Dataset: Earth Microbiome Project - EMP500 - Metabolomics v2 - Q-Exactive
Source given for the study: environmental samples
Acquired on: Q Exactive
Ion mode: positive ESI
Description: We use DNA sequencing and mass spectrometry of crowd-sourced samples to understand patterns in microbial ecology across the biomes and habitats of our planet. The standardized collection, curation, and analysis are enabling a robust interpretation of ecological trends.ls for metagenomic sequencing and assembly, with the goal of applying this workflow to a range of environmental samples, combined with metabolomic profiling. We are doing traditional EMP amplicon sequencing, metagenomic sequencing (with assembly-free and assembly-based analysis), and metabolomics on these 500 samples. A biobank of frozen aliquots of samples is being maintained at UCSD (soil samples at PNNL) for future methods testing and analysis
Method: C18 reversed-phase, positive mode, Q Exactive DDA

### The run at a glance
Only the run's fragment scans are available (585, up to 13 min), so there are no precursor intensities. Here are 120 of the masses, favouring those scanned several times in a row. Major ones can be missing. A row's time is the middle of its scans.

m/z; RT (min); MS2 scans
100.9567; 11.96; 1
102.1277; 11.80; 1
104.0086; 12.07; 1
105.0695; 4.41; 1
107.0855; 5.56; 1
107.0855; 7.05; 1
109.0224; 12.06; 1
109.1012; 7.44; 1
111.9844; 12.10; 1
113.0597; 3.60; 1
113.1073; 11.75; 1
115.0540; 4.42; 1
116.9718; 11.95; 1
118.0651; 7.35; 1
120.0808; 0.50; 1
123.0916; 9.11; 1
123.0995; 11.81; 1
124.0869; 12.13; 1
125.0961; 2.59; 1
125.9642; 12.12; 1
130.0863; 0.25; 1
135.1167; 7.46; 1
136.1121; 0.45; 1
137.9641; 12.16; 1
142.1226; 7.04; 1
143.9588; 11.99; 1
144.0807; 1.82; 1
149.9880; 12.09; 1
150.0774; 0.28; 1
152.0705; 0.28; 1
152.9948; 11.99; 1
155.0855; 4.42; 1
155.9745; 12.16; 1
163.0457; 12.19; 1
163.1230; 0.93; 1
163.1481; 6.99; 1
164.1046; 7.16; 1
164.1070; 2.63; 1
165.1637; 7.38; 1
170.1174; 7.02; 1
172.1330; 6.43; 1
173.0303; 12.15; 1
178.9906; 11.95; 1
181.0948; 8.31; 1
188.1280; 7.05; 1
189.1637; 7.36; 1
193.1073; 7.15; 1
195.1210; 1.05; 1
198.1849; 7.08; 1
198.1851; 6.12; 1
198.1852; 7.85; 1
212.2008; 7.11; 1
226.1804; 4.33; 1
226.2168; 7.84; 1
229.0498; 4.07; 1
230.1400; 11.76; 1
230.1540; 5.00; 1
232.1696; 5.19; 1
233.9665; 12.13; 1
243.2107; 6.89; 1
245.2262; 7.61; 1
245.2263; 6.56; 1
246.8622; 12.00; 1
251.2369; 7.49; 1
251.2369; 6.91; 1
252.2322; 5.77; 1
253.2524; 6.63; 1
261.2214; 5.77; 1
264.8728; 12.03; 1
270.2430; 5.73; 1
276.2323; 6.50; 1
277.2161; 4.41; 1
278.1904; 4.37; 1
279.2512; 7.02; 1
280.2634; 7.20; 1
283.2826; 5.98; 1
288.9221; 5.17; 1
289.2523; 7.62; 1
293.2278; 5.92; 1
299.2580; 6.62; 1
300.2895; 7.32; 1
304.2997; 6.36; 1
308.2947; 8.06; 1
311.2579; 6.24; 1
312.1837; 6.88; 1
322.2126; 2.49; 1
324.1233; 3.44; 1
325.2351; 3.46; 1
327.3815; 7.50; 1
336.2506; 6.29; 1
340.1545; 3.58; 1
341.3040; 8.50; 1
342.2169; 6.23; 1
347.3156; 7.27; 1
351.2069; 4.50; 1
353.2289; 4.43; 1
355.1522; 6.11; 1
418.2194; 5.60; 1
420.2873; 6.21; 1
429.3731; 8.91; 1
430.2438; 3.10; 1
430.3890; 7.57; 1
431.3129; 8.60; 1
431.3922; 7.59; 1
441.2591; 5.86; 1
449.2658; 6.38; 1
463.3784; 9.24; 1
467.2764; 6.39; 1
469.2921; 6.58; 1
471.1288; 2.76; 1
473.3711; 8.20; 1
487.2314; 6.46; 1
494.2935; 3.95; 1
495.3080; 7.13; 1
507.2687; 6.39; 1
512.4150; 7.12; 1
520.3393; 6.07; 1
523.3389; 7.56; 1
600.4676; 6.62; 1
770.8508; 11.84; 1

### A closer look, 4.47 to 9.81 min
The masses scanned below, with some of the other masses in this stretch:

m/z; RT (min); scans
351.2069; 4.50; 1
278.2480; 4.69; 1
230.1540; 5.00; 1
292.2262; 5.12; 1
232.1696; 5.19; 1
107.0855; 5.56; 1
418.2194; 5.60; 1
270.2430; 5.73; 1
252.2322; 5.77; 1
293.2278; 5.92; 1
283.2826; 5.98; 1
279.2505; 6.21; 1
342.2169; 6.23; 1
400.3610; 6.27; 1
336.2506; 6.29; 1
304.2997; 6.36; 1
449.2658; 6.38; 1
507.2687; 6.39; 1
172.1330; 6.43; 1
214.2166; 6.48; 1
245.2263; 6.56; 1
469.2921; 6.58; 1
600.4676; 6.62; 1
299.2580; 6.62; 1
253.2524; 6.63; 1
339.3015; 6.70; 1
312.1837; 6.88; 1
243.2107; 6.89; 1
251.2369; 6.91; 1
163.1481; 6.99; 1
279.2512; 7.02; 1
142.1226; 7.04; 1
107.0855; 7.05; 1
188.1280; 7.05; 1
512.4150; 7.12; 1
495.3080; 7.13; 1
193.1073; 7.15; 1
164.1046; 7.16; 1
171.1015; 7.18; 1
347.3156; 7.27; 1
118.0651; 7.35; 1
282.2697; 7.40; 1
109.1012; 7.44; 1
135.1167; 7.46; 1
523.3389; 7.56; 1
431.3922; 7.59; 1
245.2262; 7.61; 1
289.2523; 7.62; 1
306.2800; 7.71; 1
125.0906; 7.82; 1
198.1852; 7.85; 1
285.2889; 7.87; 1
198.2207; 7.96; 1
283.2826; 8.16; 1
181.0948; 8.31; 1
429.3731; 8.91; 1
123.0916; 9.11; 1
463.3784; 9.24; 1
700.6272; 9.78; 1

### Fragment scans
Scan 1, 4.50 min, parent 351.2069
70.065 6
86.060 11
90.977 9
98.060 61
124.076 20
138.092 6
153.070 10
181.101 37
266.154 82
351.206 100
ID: Ion formula probably C22H27N2O2+. Estimated probability 0.80.
Assigned peaks:
- 351.206: C22H27N2O2+ (precursor)
- 266.154: C18H20NO+ (loss of C4H7NO)
- 181.101: C14H13+
- 153.070: C12H9+
- 138.092: C8H12NO+
- 124.076: C7H10NO+
- 98.060: C5H8NO+
- 86.060: C4H8NO+
- 70.065: C4H8N+

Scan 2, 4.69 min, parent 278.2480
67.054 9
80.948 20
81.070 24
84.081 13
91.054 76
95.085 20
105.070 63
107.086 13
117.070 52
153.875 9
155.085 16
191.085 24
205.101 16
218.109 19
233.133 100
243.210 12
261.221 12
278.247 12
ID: Composition C18H32NO+; not identified further. A better scan would help confirm this. Estimated probability 0.96.
Assigned peaks:
- 278.247: C18H32NO+ (precursor)
- 261.221: C18H29O+ (loss of NH3)
- 243.210: C18H27+ (loss of H2O + NH3)
- 117.070: C9H9+
- 107.086: C8H11+
- 105.070: C8H9+
- 95.085: C7H11+
- 91.054: C7H7+
- 84.081: C5H10N+
- 81.070: C6H9+
- 67.054: C5H7+

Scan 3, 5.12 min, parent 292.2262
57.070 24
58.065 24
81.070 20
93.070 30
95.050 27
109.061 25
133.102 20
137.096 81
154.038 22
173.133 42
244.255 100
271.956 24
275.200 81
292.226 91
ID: Ion formula probably C18H30NO2+. A better scan would help confirm this. Estimated probability 0.87.
Assigned peaks:
- 292.226: C18H30NO2+ (precursor)
- 275.200: C18H27O2+ (loss of NH3)
- 173.133: C13H17+
- 137.096: C9H13O+
- 133.102: C10H13+
- 95.050: C6H7O+
- 93.070: C7H9+
- 81.070: C6H9+
- 58.065: C3H8N+
- 57.070: C4H9+

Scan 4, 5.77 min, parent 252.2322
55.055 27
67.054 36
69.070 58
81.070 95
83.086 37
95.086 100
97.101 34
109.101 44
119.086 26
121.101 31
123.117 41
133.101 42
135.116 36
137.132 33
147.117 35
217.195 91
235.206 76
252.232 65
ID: A weak lead: FA 16:2 amide, C16H29NO, [M+H]+. Estimated probability 0.54.
Assigned peaks:
- 252.232: C16H30NO+ (precursor)
- 235.206: C16H27O+ (loss of NH3)
- 217.195: C16H25+ (loss of H2O + NH3)
- 137.132: C10H17+
- 135.116: C10H15+
- 133.101: C10H13+
- 123.117: C9H15+
- 121.101: C9H13+
- 119.086: C9H11+
- 109.101: C8H13+
- 97.101: C7H13+
- 95.086: C7H11+
- 83.086: C6H11+
- 81.070: C6H9+
- 69.070: C5H9+
- 67.054: C5H7+
- 55.055: C4H7+

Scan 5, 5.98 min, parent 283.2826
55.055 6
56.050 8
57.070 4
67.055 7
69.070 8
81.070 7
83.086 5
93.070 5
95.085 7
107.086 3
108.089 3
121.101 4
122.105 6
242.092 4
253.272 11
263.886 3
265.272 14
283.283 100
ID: Ion formula probably C18H36NO+. The selected precursor is its M+1 isotope peak. Estimated probability 0.82.

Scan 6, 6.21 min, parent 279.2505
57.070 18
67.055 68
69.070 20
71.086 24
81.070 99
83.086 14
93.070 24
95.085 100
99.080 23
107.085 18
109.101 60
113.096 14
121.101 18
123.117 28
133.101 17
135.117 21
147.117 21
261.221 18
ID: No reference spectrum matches. Formula: undetermined. Low-mass fragments fit 71.086 C5H11+, 69.070 C5H9+, 67.055 C5H7+, 57.070 C4H9+.

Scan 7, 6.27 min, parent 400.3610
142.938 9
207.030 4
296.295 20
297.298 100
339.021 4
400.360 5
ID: Composition C23H47N2O3+; not identified further. The selected precursor is its M+1 isotope peak.

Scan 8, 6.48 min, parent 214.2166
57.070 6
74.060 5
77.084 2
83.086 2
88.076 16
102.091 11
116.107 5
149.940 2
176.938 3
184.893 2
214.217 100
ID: [M+H]+ of C13H27NO; a weak lead is Tridecanamide, CCCCCCCCCCCCC(N)=O or something close to it. Estimated probability 0.64.
Assigned peaks:
- 214.217: C13H28NO+ (precursor)
- 116.107: C6H14NO+ (loss of C7H14)
- 102.091: C5H12NO+
- 88.076: C4H10NO+
- 83.086: C6H11+
- 74.060: C3H8NO+
- 57.070: C4H9+

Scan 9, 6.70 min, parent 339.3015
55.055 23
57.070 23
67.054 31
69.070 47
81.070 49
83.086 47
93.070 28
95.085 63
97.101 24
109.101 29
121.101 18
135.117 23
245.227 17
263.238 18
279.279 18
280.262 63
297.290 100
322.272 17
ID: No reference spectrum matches. Formula: undetermined. Mass differences fit C2H2O to 297.290. Low-mass fragments fit 135.117 C10H15+, 121.101 C9H13+, 109.101 C8H13+, 97.101 C7H13+, 95.085 C7H11+, 93.070 C7H9+, 83.086 C6H11+, 81.070 C6H9+, 69.070 C5H9+, 67.054 C5H7+, 55.055 C4H7+.

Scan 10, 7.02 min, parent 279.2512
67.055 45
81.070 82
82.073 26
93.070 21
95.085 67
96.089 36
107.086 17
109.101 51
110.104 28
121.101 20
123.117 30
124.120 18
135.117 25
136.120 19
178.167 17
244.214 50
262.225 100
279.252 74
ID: Ion formula probably C18H32NO+. The selected precursor is its M+1 isotope peak.

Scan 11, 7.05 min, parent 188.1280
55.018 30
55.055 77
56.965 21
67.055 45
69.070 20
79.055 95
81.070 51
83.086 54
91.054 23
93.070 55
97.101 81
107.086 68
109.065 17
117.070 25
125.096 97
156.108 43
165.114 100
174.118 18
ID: Composition C9H18NO3+; not identified further. Estimated probability 1.00.
Assigned peaks:
- 125.096: C8H13O+ (loss of CH5NO2)
- 117.070: C9H9+
- 109.065: C7H9O+
- 107.086: C8H11+
- 97.101: C7H13+ (loss of C2H5NO3)
- 93.070: C7H9+
- 91.054: C7H7+
- 83.086: C6H11+
- 81.070: C6H9+
- 79.055: C6H7+
- 69.070: C5H9+
- 67.055: C5H7+
- 55.055: C4H7+
- 55.018: C3H3O+
Candidates for C9H17NO3 [M+H]+, with the chance of each:
- 9-amino-9-oxononanoic acid, NC(=O)CCCCCCCC(=O)O (0.34)
- none of these (0.66)

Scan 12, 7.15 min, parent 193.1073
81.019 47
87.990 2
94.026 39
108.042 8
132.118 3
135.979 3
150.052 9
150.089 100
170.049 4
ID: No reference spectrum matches. Tentative formulas, best first: C8H17O5+, score 0.54. The first would be C8H16O5 as [M+H]+.

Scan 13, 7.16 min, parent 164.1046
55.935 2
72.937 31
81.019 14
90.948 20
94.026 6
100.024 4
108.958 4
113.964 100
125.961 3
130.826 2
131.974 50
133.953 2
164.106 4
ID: Composition C8H15NNaO+; not identified further. This ion alone may not settle the call. Much of the strong signal is not assigned to this ion.

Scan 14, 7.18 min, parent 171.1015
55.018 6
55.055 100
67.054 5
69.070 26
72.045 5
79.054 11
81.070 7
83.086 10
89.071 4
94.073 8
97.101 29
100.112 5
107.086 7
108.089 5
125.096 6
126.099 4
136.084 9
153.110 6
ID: Ion C9H15O3+, likely [M+H]+ of C9H14O3; structure open. Estimated probability 0.83.
Assigned peaks:
- 125.096: C8H13O+ (loss of CH2O2)
- 107.086: C8H11+ (loss of CH2O2 + H2O)
- 97.101: C7H13+ (loss of C2H2O3)
- 83.086: C6H11+ (loss of C3H4O3)
- 81.070: C6H9+ (loss of C3H6O3)
- 79.054: C6H7+ (loss of C3H8O3)
- 69.070: C5H9+
- 67.054: C5H7+
- 55.055: C4H7+
- 55.018: C3H3O+

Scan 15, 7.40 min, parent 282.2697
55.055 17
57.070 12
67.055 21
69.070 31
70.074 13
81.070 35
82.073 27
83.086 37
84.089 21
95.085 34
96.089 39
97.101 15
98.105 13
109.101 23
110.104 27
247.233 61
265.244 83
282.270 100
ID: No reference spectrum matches. Formula: undetermined. Mass differences fit NH3 to 265.244, H2O + NH3 to 247.233. Low-mass fragments fit 81.070 C6H9+, 69.070 C5H9+, 67.055 C5H7+, 57.070 C4H9+.

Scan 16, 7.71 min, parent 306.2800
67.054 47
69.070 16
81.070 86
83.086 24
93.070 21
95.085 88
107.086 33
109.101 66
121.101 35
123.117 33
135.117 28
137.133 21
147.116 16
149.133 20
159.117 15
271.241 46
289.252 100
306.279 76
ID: A weak lead: FA 20:3 amide, C20H35NO, [M+H]+. Estimated probability 0.65.
Assigned peaks:
- 306.279: C20H36NO+ (precursor)
- 289.252: C20H33O+ (loss of NH3)
- 271.241: C20H31+ (loss of H2O + NH3)
- 159.117: C12H15+
- 149.133: C11H17+
- 147.116: C11H15+
- 137.133: C10H17+
- 135.117: C10H15+
- 123.117: C9H15+
- 121.101: C9H13+
- 109.101: C8H13+
- 107.086: C8H11+
- 95.085: C7H11+
- 93.070: C7H9+
- 83.086: C6H11+
- 81.070: C6H9+
- 69.070: C5H9+
- 67.054: C5H7+

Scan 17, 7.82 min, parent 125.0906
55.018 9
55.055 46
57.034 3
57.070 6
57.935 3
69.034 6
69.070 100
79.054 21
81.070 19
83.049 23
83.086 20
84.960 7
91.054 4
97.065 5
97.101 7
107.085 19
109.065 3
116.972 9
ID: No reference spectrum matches. Formula: undetermined.

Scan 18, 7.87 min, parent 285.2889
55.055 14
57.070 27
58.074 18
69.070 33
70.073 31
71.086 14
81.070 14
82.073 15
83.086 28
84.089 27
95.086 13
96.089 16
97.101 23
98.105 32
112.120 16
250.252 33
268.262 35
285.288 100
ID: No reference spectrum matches. Formula: undetermined. Mass differences fit NH3 to 268.262, H2O + NH3 to 250.252. Low-mass fragments fit 97.101 C7H13+, 83.086 C6H11+, 81.070 C6H9+, 71.086 C5H11+, 69.070 C5H9+, 55.055 C4H7+.

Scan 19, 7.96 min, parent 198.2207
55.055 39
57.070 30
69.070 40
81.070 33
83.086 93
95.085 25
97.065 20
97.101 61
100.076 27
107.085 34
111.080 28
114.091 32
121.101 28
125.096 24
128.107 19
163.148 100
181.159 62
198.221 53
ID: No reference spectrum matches. Formula: undetermined. Low-mass fragments fit 97.101 C7H13+, 83.086 C6H11+, 69.070 C5H9+, 57.070 C4H9+.

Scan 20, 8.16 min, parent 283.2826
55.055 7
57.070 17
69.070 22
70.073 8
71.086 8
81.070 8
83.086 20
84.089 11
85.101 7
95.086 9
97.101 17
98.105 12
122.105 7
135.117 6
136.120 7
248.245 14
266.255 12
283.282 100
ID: Composition C18H36NO+; not identified further. The selected precursor is its M+1 isotope peak. Estimated probability 0.93.

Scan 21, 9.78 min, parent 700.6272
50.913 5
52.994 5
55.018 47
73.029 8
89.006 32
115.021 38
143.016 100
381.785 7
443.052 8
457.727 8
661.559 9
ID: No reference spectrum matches. Tentative formulas, best first: C42H86NO4S+, score 0.13. Low-mass fragments fit 73.029 C3H5O2+, 55.018 C3H3O+.

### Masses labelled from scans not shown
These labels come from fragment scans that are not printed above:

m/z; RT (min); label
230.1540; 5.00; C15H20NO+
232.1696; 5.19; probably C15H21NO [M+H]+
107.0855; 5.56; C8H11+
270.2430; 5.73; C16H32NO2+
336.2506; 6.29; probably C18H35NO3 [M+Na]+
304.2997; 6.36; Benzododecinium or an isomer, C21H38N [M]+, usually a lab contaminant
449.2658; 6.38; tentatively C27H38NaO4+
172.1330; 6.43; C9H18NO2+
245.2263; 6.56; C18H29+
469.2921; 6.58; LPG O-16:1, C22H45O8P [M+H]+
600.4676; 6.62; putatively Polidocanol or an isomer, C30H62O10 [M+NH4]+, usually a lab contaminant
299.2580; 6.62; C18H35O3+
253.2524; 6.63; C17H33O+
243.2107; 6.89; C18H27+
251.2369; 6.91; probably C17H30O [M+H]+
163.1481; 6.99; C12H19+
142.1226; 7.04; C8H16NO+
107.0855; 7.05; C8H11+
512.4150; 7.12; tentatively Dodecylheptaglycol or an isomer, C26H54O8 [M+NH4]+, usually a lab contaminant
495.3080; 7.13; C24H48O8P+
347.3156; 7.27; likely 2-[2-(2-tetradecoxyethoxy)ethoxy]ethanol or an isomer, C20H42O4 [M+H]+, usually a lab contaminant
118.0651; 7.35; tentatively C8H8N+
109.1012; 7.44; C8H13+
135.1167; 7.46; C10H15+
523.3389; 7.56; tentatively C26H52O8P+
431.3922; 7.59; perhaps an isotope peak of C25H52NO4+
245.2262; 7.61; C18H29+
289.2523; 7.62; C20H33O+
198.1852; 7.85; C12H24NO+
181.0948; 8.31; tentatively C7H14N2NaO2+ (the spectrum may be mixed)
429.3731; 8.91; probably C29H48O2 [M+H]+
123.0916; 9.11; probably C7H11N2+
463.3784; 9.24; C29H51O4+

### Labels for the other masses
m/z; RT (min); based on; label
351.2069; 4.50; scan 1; tentatively C22H27N2O2+
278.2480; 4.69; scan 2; probably C18H32NO+
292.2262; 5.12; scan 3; tentatively C18H30NO2+
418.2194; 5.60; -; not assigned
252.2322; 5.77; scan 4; tentatively FA 16:2 amide, C16H29NO [M+H]+
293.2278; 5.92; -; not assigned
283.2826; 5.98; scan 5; perhaps an isotope peak of C18H36NO+
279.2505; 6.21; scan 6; not assigned
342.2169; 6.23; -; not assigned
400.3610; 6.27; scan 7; perhaps an isotope peak of C23H47N2O3+
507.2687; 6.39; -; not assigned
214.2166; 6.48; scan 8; tentatively Tridecanamide or an isomer, C13H27NO [M+H]+
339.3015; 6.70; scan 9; not assigned
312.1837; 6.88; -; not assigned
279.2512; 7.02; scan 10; perhaps an isotope peak of C18H32NO+
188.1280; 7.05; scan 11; C9H18NO3+
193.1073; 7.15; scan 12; not assigned
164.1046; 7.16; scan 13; probably C8H15NNaO+ (the spectrum may be mixed)
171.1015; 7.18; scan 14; probably C9H14O3 [M+H]+
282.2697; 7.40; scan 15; not assigned
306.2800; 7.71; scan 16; tentatively FA 20:3 amide, C20H35NO [M+H]+
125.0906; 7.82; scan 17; not assigned
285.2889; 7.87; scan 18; not assigned
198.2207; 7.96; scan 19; not assigned
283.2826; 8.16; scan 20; perhaps an isotope peak of C18H36NO+
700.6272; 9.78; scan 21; not assigned